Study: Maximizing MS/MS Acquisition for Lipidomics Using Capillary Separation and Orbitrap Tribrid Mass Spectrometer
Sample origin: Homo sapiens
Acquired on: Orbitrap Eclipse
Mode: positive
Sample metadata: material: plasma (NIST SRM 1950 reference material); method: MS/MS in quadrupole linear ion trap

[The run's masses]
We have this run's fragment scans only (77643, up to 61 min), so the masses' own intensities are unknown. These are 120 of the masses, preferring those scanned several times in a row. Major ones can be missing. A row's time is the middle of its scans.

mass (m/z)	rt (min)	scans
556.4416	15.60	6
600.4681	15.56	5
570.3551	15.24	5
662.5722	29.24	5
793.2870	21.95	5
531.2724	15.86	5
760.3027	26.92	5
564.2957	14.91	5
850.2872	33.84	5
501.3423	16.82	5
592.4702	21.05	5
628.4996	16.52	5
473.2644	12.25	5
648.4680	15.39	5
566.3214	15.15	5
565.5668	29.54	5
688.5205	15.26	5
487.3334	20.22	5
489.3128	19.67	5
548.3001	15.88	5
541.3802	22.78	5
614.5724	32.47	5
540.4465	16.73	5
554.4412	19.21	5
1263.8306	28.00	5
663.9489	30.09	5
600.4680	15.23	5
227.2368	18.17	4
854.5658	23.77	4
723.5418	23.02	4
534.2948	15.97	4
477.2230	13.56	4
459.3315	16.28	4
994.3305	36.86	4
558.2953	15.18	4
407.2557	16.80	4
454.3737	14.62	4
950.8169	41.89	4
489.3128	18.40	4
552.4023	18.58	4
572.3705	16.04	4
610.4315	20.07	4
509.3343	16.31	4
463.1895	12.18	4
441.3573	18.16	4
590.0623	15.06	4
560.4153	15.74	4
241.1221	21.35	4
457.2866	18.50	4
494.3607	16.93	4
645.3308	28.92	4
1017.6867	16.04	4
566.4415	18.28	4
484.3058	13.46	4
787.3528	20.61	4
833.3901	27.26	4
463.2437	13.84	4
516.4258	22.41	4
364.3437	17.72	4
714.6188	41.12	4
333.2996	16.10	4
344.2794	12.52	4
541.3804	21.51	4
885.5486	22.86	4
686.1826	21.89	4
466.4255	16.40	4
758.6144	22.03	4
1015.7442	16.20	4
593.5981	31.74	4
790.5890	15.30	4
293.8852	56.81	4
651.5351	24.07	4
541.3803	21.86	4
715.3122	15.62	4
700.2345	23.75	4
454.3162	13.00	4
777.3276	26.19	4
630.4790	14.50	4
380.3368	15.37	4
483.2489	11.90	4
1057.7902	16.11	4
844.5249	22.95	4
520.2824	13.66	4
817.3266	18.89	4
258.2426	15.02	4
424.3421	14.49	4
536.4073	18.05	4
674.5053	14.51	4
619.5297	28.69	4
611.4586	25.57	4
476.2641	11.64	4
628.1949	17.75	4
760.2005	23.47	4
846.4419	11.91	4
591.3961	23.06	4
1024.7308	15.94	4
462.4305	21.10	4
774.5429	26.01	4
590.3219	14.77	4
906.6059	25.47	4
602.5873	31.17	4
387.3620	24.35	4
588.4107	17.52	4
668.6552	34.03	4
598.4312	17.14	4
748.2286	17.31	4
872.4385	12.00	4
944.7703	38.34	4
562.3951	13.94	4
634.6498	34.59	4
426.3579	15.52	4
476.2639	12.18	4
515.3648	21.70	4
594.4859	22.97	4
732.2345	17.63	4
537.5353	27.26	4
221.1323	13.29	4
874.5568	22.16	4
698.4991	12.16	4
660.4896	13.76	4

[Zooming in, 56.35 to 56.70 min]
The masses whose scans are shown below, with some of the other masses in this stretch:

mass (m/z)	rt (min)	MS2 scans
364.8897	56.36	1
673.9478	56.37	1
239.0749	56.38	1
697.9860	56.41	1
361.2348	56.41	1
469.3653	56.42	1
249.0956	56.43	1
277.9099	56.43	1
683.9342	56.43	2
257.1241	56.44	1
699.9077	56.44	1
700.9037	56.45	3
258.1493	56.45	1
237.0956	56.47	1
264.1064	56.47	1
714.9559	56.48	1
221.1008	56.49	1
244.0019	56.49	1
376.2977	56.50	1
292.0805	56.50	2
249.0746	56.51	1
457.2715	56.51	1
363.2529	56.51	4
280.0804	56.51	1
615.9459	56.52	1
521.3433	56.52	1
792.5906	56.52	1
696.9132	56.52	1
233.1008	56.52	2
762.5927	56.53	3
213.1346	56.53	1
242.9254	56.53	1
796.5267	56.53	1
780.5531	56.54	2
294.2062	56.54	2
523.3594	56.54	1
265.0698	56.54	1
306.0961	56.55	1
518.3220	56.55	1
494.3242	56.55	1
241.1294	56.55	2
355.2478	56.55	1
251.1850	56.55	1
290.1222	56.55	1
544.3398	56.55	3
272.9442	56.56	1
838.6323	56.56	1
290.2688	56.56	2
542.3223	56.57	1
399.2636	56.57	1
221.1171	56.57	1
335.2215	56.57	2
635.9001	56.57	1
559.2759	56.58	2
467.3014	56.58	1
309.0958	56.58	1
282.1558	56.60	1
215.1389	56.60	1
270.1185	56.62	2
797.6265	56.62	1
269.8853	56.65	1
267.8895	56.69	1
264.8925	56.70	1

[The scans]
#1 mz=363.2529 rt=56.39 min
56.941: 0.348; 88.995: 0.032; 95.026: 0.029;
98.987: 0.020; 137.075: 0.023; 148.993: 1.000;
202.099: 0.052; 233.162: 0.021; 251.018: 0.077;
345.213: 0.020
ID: The ion is C22H35O4+. A better scan would help confirm this. Much of the strong signal is not assigned to this ion.

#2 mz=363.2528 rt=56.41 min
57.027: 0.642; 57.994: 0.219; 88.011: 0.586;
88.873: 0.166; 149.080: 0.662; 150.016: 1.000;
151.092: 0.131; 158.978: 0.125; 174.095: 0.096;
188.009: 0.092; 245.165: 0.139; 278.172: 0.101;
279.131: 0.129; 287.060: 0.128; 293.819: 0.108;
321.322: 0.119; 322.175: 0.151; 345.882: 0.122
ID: Tentative composition C22H35O4+. Much of the strong signal is not assigned to this ion.

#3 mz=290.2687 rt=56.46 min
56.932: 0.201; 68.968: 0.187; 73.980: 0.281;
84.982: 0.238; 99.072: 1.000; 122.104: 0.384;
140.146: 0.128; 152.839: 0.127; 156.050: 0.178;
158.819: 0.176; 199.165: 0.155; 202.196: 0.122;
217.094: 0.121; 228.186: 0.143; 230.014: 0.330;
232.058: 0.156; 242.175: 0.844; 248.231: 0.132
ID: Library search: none. No confident formula.

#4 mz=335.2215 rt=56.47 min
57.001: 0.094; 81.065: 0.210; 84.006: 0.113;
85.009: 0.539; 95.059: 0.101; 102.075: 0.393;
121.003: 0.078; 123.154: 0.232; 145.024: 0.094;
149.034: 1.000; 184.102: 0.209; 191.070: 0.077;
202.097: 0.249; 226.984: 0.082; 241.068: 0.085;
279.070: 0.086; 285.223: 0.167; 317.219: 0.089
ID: Tentative composition C20H31O4+.

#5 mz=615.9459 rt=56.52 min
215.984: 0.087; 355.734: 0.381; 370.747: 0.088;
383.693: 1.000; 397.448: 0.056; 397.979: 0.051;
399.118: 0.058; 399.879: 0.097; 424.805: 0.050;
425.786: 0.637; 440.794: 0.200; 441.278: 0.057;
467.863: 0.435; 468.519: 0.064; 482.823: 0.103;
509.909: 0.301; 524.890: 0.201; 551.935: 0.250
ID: Likely inorganic or metal-containing ion. Confidence 0.65.

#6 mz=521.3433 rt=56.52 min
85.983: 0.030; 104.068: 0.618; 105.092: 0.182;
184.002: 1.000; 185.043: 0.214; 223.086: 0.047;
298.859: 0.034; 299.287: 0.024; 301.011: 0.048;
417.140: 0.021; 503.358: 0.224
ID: Tentative composition C26H51NO7P+. What was isolated is the M+1 isotope of that ion.

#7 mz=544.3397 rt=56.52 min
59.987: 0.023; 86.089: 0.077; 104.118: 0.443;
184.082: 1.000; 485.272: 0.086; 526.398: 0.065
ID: The ion is C28H51NO7P+. A better scan would help confirm this.

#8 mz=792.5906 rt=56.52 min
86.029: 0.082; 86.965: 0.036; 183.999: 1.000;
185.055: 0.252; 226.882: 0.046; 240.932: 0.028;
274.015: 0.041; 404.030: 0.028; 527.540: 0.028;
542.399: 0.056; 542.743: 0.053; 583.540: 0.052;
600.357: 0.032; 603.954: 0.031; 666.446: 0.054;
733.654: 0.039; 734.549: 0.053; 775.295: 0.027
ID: Tentative composition C46H83NO7P+.

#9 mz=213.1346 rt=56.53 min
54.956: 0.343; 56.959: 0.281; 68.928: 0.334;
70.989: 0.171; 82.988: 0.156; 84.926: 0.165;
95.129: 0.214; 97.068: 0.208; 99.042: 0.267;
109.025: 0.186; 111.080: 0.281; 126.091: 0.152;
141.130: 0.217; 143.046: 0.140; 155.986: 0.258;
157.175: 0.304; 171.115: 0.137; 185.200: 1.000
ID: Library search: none. No confident formula.

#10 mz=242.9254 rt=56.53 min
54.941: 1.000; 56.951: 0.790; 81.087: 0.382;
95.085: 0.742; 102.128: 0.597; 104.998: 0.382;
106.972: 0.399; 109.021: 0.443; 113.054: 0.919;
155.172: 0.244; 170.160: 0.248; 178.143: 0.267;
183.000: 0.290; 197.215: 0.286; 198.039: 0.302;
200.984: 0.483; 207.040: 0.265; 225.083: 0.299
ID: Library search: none. No confident formula.

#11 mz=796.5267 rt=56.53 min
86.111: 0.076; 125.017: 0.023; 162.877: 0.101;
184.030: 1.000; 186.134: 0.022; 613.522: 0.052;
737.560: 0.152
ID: Tentative composition C42H80KNO8P+. This ion alone may not settle the call. Confidence 0.51.

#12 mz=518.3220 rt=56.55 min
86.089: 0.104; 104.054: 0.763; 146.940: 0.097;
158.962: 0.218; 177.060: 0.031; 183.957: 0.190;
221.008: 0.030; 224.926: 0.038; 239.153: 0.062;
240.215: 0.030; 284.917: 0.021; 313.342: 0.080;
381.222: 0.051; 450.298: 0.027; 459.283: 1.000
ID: Tentative composition C24H50NNaO7P+.

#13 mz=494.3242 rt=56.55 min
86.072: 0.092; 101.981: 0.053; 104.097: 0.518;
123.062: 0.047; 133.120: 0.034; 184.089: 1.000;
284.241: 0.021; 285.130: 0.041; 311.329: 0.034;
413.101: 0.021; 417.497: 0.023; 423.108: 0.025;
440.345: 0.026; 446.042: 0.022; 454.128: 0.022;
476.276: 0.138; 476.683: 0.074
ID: Tentative composition C24H49NO7P+. Confidence 0.57.
Peak formulas, by exact mass:
  101.981 C2NO4+

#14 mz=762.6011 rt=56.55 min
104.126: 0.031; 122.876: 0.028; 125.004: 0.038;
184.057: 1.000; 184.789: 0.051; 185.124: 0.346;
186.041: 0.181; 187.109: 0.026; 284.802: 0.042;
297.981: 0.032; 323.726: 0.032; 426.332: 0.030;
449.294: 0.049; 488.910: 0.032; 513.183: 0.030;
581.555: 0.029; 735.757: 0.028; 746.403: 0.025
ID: Tentative composition C42H85NO8P+.

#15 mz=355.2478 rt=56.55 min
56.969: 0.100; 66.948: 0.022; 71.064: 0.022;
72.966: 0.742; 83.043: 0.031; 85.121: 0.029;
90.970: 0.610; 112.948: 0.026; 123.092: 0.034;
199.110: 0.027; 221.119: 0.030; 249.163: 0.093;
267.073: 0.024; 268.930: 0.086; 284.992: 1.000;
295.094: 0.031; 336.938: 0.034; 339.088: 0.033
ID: Likely siloxane background ion. A better scan would help confirm this. Confidence 0.93.

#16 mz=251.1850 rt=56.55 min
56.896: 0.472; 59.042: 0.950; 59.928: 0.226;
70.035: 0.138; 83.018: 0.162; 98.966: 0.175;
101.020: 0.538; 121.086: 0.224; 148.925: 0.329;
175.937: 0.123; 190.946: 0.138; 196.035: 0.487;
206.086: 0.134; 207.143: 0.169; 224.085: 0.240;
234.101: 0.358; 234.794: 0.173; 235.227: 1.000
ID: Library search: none. No confident formula.

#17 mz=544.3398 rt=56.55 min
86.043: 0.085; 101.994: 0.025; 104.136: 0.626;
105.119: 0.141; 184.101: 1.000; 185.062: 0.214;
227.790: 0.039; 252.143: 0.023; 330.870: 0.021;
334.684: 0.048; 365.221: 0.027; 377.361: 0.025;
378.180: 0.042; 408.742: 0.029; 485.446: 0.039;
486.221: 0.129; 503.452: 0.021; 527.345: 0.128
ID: Tentative composition C28H51NO7P+. Much of the strong signal is not assigned to this ion.

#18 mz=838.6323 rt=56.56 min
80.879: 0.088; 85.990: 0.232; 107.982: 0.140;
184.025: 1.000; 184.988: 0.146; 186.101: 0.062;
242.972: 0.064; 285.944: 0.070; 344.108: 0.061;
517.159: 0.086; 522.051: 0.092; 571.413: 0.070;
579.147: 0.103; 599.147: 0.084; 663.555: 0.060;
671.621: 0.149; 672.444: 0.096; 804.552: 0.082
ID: Tentative composition C48H89NO8P+.

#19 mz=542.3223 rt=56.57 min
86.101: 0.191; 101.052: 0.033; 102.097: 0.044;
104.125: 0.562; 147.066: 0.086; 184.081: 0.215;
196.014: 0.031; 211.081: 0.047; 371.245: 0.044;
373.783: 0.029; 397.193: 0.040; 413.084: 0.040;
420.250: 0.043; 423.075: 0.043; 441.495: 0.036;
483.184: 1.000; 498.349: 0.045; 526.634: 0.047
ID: The ion is C26H50NNaO7P+. This ion alone may not settle the call. Much of the strong signal is not assigned to this ion.

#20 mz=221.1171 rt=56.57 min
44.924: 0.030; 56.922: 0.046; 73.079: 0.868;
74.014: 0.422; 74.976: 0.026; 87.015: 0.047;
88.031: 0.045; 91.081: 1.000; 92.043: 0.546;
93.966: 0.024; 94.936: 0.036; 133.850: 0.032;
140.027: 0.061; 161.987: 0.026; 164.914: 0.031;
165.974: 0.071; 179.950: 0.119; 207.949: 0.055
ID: Tentative composition C13H17O3+. This ion alone may not settle the call. Much of the strong signal is not assigned to this ion.

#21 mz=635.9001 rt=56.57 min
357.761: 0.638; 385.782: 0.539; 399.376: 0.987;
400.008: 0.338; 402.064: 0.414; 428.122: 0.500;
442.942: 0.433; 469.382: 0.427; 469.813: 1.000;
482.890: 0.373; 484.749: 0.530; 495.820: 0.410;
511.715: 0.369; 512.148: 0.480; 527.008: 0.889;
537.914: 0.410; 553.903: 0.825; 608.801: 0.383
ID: Likely inorganic or metal-containing ion. Confidence 0.65.

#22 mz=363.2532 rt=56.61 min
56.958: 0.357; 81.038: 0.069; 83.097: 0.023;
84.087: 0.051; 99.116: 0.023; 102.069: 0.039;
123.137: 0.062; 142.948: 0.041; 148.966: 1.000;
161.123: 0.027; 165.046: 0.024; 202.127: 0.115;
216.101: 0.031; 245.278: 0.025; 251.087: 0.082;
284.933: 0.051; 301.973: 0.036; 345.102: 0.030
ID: The ion is C22H35O4+. A better scan would help confirm this. Much of the strong signal is not assigned to this ion.

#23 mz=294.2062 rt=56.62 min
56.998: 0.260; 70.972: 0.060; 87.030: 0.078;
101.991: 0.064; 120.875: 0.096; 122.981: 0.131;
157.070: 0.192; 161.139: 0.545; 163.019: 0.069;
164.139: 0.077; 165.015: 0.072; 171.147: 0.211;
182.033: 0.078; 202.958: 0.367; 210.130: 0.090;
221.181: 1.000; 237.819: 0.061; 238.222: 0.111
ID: Tentative composition C17H28NO3+. Much of the strong signal is not assigned to this ion.

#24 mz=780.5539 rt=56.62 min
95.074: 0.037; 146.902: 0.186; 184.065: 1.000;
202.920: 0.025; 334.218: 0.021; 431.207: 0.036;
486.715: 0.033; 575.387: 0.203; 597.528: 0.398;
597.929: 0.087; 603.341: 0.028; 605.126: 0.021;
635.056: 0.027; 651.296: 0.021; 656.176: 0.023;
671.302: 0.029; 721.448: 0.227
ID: Tentative composition C44H79NO8P+.

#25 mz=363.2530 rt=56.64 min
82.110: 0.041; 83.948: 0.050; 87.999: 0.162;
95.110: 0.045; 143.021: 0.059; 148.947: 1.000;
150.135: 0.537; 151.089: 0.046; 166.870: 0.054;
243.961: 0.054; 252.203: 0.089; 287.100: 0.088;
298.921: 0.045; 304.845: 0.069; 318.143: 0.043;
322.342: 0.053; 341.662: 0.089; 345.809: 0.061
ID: Tentative composition C22H35O4+. Much of the strong signal is not assigned to this ion.

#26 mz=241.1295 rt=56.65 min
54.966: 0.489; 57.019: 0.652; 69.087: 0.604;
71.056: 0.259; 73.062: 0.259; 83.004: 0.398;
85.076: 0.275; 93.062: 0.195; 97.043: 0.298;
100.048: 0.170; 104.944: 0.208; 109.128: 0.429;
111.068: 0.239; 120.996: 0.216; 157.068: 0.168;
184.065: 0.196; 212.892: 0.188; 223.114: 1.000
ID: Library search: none. No confident formula.

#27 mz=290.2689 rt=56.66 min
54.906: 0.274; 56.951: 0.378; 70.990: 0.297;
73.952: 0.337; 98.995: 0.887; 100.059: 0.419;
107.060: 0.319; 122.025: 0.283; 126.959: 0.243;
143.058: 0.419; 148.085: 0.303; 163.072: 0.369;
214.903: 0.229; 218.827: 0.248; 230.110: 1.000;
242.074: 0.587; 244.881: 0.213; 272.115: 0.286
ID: Tentative composition C16H36NO3+.

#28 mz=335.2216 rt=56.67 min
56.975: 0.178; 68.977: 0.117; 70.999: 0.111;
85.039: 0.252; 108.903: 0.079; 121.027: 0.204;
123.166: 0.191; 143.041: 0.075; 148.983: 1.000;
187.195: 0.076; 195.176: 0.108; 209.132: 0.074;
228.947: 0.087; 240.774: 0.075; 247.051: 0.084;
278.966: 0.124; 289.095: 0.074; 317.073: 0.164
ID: Tentative composition C20H31O4+.

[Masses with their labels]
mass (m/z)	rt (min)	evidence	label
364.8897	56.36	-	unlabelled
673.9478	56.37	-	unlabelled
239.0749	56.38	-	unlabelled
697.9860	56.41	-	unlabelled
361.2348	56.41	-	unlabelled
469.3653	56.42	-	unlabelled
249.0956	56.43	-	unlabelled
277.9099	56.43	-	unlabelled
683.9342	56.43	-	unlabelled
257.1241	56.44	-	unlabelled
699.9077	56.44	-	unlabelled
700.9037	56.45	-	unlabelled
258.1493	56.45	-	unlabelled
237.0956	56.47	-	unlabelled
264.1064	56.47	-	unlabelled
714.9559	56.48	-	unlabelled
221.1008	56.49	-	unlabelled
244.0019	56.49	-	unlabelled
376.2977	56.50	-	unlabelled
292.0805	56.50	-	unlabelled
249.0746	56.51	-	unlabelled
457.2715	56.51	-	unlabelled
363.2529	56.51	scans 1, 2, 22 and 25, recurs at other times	probably C22H35O4+ (the spectrum may be mixed) (perhaps background, or a peak's tail)
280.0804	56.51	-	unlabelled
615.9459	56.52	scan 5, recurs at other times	probably an inorganic or metal-containing ion (perhaps background, or a peak's tail)
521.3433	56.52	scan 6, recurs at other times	perhaps an isotope peak of C26H51NO7P+ (perhaps background, or a peak's tail)
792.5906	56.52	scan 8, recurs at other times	tentatively C46H83NO7P+ (perhaps background, or a peak's tail)
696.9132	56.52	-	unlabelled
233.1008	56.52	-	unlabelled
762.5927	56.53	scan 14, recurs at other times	tentatively C42H85NO8P+ (perhaps background, or a peak's tail)
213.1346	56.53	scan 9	unlabelled
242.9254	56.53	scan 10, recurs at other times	unlabelled (perhaps background, or a peak's tail)
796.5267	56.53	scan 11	tentatively C42H80KNO8P+
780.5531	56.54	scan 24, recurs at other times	tentatively C44H79NO8P+ (perhaps background, or a peak's tail)
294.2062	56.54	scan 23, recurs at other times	tentatively C17H28NO3+ (the spectrum may be mixed) (perhaps background, or a peak's tail)
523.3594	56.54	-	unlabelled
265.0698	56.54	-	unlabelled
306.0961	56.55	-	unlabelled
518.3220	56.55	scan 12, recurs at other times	tentatively C24H50NNaO7P+ (perhaps background, or a peak's tail)
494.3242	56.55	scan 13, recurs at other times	tentatively C24H49NO7P+ (perhaps background, or a peak's tail)
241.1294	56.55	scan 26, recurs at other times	unlabelled (perhaps background, or a peak's tail)
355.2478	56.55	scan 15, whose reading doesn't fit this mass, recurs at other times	unlabelled (perhaps background, or a peak's tail)
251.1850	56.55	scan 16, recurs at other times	unlabelled (perhaps background, or a peak's tail)
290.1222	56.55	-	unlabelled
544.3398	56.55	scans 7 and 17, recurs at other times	probably C28H51NO7P+ (perhaps background, or a peak's tail)
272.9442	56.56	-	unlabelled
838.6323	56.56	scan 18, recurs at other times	tentatively C48H89NO8P+ (perhaps background, or a peak's tail)
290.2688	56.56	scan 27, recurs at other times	tentatively C16H36NO3+ (perhaps background, or a peak's tail)
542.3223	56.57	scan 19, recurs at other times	probably C26H50NNaO7P+ (the spectrum may be mixed) (perhaps background, or a peak's tail)
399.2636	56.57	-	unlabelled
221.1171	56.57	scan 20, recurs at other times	tentatively C13H17O3+ (the spectrum may be mixed) (perhaps background, or a peak's tail)
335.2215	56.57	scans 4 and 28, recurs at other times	tentatively C20H31O4+ (perhaps background, or a peak's tail)
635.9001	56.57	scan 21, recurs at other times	probably an inorganic or metal-containing ion (perhaps background, or a peak's tail)
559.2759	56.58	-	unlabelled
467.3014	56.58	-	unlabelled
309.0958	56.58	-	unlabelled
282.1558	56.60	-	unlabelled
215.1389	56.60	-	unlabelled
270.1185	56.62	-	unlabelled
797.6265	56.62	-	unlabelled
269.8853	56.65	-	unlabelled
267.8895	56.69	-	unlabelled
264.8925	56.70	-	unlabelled